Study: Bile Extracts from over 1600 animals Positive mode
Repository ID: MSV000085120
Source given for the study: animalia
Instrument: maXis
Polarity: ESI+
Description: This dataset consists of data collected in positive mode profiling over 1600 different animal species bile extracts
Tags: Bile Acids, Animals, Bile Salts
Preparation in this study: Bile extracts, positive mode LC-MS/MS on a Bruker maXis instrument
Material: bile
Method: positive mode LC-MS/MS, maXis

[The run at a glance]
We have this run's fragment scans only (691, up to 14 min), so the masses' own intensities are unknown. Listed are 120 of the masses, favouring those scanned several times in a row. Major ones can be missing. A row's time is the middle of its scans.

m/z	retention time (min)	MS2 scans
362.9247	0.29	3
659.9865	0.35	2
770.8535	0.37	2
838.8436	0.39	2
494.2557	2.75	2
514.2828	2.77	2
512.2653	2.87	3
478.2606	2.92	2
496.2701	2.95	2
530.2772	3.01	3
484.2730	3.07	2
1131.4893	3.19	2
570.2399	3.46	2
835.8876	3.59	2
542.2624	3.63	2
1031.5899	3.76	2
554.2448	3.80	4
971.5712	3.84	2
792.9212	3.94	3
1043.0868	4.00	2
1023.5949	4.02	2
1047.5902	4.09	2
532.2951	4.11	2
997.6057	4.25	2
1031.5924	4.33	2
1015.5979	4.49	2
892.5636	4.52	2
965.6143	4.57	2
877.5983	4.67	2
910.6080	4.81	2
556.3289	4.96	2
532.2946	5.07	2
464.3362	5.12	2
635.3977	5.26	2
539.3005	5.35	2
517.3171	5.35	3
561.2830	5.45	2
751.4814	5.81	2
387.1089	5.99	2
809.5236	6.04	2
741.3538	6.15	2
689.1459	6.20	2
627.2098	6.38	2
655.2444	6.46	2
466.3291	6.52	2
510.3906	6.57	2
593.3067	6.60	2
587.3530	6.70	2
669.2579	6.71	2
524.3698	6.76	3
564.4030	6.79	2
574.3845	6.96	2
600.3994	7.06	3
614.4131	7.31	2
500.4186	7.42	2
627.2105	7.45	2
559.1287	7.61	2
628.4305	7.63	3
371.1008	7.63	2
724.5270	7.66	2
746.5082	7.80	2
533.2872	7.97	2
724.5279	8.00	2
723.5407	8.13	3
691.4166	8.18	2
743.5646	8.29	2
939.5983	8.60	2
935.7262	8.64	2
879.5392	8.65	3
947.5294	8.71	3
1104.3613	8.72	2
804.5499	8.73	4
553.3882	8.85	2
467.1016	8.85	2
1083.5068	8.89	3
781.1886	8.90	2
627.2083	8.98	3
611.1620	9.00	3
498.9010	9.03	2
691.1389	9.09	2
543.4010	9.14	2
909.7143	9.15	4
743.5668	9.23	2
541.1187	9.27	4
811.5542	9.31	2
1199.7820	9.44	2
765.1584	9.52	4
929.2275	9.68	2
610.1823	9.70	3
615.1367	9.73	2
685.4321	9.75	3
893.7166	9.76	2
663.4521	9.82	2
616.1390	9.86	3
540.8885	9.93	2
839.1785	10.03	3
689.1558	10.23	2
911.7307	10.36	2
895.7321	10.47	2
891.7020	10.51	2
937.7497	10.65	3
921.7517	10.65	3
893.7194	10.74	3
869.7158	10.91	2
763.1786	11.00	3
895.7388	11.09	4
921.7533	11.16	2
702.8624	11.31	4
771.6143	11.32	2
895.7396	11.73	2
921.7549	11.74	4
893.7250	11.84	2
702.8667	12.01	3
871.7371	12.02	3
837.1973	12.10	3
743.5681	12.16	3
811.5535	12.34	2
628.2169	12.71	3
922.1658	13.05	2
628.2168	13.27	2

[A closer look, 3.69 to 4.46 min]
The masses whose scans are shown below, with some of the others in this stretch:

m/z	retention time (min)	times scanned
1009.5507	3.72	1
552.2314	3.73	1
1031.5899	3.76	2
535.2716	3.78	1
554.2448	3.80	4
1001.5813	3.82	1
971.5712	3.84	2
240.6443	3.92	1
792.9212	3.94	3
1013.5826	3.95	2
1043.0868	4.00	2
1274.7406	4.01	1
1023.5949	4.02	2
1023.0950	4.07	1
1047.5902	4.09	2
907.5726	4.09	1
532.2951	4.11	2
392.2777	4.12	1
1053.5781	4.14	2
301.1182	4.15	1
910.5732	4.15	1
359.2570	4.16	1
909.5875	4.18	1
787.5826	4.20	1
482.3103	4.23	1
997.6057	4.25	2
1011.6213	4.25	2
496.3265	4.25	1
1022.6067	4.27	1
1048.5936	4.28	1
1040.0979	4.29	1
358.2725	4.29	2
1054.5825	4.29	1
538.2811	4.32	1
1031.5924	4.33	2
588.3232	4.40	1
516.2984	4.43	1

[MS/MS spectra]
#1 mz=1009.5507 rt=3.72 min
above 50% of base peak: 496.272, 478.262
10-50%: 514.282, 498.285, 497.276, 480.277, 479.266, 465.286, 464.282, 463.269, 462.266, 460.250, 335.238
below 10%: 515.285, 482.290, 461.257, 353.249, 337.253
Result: Best ion formula, uncertain: C52H85N2O13S2+. Another ion of the same compound would help confirm this.

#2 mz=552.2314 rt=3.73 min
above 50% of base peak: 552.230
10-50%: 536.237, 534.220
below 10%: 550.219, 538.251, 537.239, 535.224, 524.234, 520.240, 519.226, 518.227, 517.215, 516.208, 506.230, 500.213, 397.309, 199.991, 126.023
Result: Losses from the precursor: H2O to 534.220, CO to 524.234, 2 H2O to 516.208. Candidate ion formulas, none certain: C27H35N3NaO8+, score 0.74; C28H43BrNO5+, score 0.15. Top candidate: [M+Na]+ of C27H35N3O8. Assuming C27H35N3NaO8+: fragments: 534.220 C27H33N3NaO7+, 524.234 C26H35N3NaO7+, 506.230 C26H33N3NaO6+, 199.991 C3H3N3NaO6+. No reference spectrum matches.

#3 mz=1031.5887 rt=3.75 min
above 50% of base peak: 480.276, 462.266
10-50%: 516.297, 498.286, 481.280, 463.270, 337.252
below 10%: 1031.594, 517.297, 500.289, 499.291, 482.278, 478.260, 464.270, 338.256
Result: Ion formula C52H91N2O14S2+; adduct and structure open. Likely class: Steroids and steroid derivatives.

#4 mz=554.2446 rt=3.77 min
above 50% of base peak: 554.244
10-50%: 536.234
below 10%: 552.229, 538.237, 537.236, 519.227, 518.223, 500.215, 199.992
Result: Losses from the precursor: H2O to 536.234, 2 H2O to 518.223, 3 H2O to 500.215. Candidate ion formulas, none certain: C23H40NO14+, score 0.73. Top candidate: [M+H]+ of C23H39NO14. Assuming C23H40NO14+: assigned product ions: 536.234 C23H38NO13+, 518.223 C23H36NO12+, 500.215 C23H34NO11+. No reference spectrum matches.

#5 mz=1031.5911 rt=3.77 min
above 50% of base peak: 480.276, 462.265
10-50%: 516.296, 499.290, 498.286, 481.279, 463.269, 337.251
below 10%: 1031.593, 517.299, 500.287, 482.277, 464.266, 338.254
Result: Ion formula C52H91N2O14S2+; adduct and structure open. Likely class: Steroids and steroid derivatives.

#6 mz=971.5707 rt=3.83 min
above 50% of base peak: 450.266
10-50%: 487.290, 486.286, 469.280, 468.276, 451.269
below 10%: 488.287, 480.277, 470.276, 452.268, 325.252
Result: Ion formula C50H87N2O12S2+; adduct and structure open. Likely class: Steroids and steroid derivatives.
Annotated peaks:
325.252 C23H33O+

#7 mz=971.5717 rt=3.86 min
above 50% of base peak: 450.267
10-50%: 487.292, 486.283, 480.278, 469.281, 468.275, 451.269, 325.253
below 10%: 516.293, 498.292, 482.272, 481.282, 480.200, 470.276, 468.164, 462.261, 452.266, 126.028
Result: Ion formula C50H87N2O12S2+; adduct and structure open. Likely class: Steroids and steroid derivatives.
Annotated peaks:
325.253 C23H33O+
462.261 C29H36NO4+

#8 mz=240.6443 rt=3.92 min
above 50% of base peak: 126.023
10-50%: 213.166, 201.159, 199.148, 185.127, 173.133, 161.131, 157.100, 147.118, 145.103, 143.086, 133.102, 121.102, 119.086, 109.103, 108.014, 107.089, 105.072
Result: No formula scored well. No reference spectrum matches.

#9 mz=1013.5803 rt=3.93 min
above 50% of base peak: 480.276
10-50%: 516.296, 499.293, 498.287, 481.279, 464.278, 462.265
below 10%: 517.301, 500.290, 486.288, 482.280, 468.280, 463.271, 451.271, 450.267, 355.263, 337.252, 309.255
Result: Best ion formula, uncertain: C52H89N2O13S2+. Another ion of the same compound would help confirm this.

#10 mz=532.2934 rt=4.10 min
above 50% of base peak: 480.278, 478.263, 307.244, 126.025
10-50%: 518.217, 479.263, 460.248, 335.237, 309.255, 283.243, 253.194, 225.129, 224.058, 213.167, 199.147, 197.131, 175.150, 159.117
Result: Likely formula C26H45NO8S ([M+H]+, ion C26H46NO8S+). Likely class: Steroids and steroid derivatives. This scan alone may not settle the call.
Annotated peaks:
159.117 C12H15+
175.150 C10H23S+
197.131 C15H17+
199.147 C15H19+
213.167 C13H25S+
224.058 C7H14NO5S+
225.129 C13H21OS+
253.194 C19H25+
309.255 C23H33+
335.237 C24H31O+
478.263 C26H40NO5S+ (3 H2O lost)
479.263 C23H43O8S+ (C3H3N lost)

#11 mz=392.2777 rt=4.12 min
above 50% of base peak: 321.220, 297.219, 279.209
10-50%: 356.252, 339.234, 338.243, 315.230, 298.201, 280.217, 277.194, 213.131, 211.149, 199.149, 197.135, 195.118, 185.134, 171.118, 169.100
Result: Best ion formula, uncertain: C23H38NO4+.
Annotated peaks:
169.100 C13H13+
171.118 C13H15+
185.134 C14H17+
195.118 C15H15+
199.149 C15H19+
211.149 C16H19+
277.194 C21H25+
279.209 C21H27+
297.219 C21H29O+
298.201 C16H28NO4+ (C7H10 lost)
315.230 C21H31O2+ (C2H7NO2 lost)
321.220 C23H29O+

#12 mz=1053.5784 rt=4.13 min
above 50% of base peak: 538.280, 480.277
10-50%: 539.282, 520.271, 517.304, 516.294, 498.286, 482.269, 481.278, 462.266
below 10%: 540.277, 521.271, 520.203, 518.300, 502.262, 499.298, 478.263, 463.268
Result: Ion formula C52H90N2NaO14S2+; adduct and structure open. Likely class: Steroids and steroid derivatives.

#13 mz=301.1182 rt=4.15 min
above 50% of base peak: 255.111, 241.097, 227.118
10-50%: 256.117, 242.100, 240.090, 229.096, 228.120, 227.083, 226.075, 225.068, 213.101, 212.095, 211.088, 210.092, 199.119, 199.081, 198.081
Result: Likely formula C16H16N2O4 ([M+H]+, ion C16H17N2O4+).
Annotated peaks:
210.092 C14H12NO+ (C2H5NO3 lost)
211.088 C13H11N2O+ (C3H6O3 lost)
213.101 C13H13N2O+ (C3H4O3 lost)
227.118 C14H15N2O+ (C2H2O3 lost)
229.096 C13H13N2O2+ (C3H4O2 lost)
241.097 C14H13N2O2+ (C2H4O2 lost)
255.111 C15H15N2O2+ (CH2O2 lost)

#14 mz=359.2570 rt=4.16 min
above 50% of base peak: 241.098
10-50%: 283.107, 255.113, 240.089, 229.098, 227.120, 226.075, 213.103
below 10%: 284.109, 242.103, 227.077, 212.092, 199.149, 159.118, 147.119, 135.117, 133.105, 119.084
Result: Best ion formula, uncertain: C23H35O3+. This scan alone may not settle the call. Some main peaks are unassigned, so the spectrum may be mixed.

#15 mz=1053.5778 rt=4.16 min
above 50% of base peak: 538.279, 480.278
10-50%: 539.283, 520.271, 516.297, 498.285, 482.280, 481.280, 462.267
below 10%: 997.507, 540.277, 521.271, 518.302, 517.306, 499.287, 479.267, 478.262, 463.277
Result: Ion formula C52H90N2NaO14S2+; adduct and structure open. Likely class: Steroids and steroid derivatives.
Annotated peaks:
997.507 C48H82N2NaO14S2+ (C4H8 lost)

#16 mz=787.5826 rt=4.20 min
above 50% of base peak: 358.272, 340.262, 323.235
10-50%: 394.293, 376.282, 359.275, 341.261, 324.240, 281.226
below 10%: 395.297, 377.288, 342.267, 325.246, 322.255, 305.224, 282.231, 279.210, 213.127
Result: Best ion formula, uncertain: C46H79N2O8+. Another ion of the same compound would help confirm this.
Annotated peaks:
281.226 C21H29+
340.262 C23H34NO+
341.261 C22H33N2O+
358.272 C23H36NO2+
376.282 C23H38NO3+
394.293 C23H40NO4+

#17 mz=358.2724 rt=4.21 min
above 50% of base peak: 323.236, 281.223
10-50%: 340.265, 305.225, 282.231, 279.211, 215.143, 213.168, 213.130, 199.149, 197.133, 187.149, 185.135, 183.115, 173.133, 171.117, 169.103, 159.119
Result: Likely formula C23H39NO4 ([M+H-2H2O]+, ion C23H36NO2+).
Annotated peaks:
171.117 C13H15+
173.133 C13H17+
183.115 C14H15+
187.149 C14H19+
197.133 C15H17+
199.149 C15H19+
215.143 C15H19O+
279.211 C21H27+
305.225 C23H29+ (2 H2O + NH3 lost)
323.236 C23H31O+ (H2O + NH3 lost)
340.265 C23H34NO+ (H2O lost)
Possible structures for C23H39NO4 [M+H-2H2O]+ (probability):
CC(CC(N)=O)C1CCC2C3C(O)CC4CC(O)CCC4(C)C3CC(O)C12C (in silico): 21%
not listed: 79%

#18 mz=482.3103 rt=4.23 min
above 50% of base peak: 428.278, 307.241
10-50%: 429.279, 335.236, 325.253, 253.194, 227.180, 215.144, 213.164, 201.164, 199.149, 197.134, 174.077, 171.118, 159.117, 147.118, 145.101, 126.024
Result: Likely formula C26H43NO7 ([M+H]+, ion C26H44NO7+). Likely class: Steroids and steroid derivatives.
Annotated peaks:
145.101 C11H13+
159.117 C12H15+
197.134 C15H17+
199.149 C15H19+
201.164 C15H21+
213.164 C16H21+
215.144 C15H19O+
227.180 C17H23+
253.194 C19H25+
307.241 C23H31+
325.253 C23H33O+
335.236 C24H31O+
428.278 C26H38NO4+ (3 H2O lost)
Possible structures for C26H43NO7 [M+H]+ (probability):
CC(CC(O)C(=O)NCC(=O)O)C1CCC2C3C(O)CC4CC(O)CCC4(C)C3CC(O)C12C (in silico): 13%
not listed: 87%

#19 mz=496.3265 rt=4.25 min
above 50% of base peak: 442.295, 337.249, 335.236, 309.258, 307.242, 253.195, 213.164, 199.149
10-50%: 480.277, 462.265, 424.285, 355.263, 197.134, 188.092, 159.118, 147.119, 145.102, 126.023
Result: Ion formula C27H46NO7+; adduct and structure open. Likely class: Steroids and steroid derivatives.
Annotated peaks:
145.102 C11H13+
188.092 C8H14NO4+
197.134 C15H17+
199.149 C15H19+
213.164 C16H21+
253.195 C19H25+
335.236 C24H31O+
355.263 C24H35O2+
424.285 C27H38NO3+
442.295 C27H40NO4+ (3 H2O lost)

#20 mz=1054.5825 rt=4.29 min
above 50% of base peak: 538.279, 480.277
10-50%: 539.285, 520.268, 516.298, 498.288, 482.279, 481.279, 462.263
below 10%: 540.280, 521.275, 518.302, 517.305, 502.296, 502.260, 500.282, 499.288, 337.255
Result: Ion formula C52H90N2NaO14S2+; adduct and structure open. The selected precursor is its M+1 isotope peak.

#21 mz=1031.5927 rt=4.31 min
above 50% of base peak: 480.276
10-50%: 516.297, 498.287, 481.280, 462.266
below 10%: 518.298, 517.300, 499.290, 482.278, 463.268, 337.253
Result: Ion formula C52H91N2O14S2+; adduct and structure open. Likely class: Steroids and steroid derivatives.

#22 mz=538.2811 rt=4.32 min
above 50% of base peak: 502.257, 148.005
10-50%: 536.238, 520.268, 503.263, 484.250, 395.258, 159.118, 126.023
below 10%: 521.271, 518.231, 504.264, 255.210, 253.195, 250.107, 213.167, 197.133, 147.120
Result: Ion formula C26H45NNaO7S+; adduct and structure open. Likely class: Steroids and steroid derivatives.
Annotated peaks:
126.023 C2H8NO3S+
147.120 C8H19S+
148.005 C4H6NO3S+
213.167 C13H25S+
250.107 C13H16NO4+
520.268 C26H43NNaO6S+ (H2O lost)

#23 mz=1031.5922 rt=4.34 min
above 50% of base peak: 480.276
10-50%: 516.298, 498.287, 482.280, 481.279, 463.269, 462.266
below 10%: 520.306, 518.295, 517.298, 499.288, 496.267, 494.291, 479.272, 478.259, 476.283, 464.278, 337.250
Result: Ion formula C52H91N2O14S2+; adduct and structure open. Likely class: Steroids and steroid derivatives.

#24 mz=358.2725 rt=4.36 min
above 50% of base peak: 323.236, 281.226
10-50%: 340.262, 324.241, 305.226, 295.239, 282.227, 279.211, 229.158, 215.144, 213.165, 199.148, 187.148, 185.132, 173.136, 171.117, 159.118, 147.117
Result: Likely formula C23H39NO4 ([M+H-2H2O]+, ion C23H36NO2+).
Annotated peaks:
147.117 C11H15+
159.118 C12H15+
171.117 C13H15+
185.132 C14H17+
187.148 C14H19+
199.148 C15H19+
215.144 C15H19O+
229.158 C16H21O+
279.211 C21H27+
281.226 C21H29+ (C2H7NO2 lost)
305.226 C23H29+ (2 H2O + NH3 lost)
323.236 C23H31O+ (H2O + NH3 lost)
340.262 C23H34NO+ (H2O lost)
Possible structures for C23H39NO4 [M+H-2H2O]+ (probability):
CC(CC(N)=O)C1CCC2C3C(O)CC4CC(O)CCC4(C)C3CC(O)C12C (in silico): 21%
not listed: 79%

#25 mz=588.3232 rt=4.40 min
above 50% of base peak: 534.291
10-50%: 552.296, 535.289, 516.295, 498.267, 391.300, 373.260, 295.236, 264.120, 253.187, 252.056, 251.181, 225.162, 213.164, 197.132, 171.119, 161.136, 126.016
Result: Losses from the precursor: 3 H2O to 534.291. No formula scored well. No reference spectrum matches.

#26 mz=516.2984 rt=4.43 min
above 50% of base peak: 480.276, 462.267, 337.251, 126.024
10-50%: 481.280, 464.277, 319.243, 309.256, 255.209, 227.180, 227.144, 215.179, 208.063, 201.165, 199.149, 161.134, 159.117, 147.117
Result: Tentatively CC(CC(O)C(=O)NCCS(=O)(=O)O)C1CCC2C3C(O)CC4CC(O)CCC4(C)C3CCC12C or a related isomer (C26H45NO7S, [M+H]+). Likely class: Steroids and steroid derivatives.
Annotated peaks:
147.117 C11H15+
159.117 C12H15+
199.149 C15H19+
201.165 C15H21+
208.063 C7H14NO4S+
215.179 C16H23+
227.144 C16H19O+
227.180 C17H23+
255.209 C19H27+
309.256 C23H33+
337.251 C24H33O+
462.267 C26H40NO4S+ (3 H2O lost)
480.276 C26H42NO5S+ (2 H2O lost)
Possible structures for C26H45NO7S [M+H]+ (probability):
CC(CC(O)C(=O)NCCS(=O)(=O)O)C1CCC2C3C(O)CC4CC(O)CCC4(C)C3CCC12C: 49%
not listed: 51%

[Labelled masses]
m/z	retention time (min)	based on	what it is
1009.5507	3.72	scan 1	tentatively C52H85N2O13S2+
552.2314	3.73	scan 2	not assigned
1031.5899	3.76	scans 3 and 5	C52H91N2O14S2+
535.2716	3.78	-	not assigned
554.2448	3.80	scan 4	not assigned
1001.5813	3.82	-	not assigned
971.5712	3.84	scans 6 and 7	C50H87N2O12S2+
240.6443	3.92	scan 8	not assigned
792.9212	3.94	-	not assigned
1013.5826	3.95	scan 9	tentatively C52H89N2O13S2+
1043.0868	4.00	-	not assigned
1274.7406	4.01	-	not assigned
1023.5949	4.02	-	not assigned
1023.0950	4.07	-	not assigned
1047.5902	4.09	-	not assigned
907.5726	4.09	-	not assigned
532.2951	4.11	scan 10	probably C26H45NO8S [M+H]+
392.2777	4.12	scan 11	tentatively C23H38NO4+
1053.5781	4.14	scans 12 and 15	C52H90N2NaO14S2+
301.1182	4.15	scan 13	probably C16H16N2O4 [M+H]+
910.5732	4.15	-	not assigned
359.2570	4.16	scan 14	tentatively C23H35O3+ (the spectrum may be mixed)
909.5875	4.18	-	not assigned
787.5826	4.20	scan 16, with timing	probably [2M+H]+ of the molecule that gives 358.2725 (C23H39NO4)
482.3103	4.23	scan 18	probably C26H43NO7 [M+H]+
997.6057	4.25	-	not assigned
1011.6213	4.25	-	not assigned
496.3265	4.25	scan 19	C27H46NO7+
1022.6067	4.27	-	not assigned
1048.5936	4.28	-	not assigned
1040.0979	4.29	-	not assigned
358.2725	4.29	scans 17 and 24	probably C23H39NO4 [M+H-2H2O]+
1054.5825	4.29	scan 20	perhaps an isotope peak of C52H90N2NaO14S2+
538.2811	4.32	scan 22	C26H45NNaO7S+
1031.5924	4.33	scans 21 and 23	C52H91N2O14S2+
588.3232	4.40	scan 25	not assigned
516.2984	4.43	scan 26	tentatively CC(CC(O)C(=O)NCCS(=O)(=O)O)C1CCC2C3C(O)CC4CC(O)CCC4(C)C3CCC12C or an isomer, C26H45NO7S [M+H]+

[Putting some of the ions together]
- At 4.29 min, 2 masses probably come from one molecule, C23H39NO4: 358.2725 [M+H-2H2O]+ and 787.5826 [2M+H]+.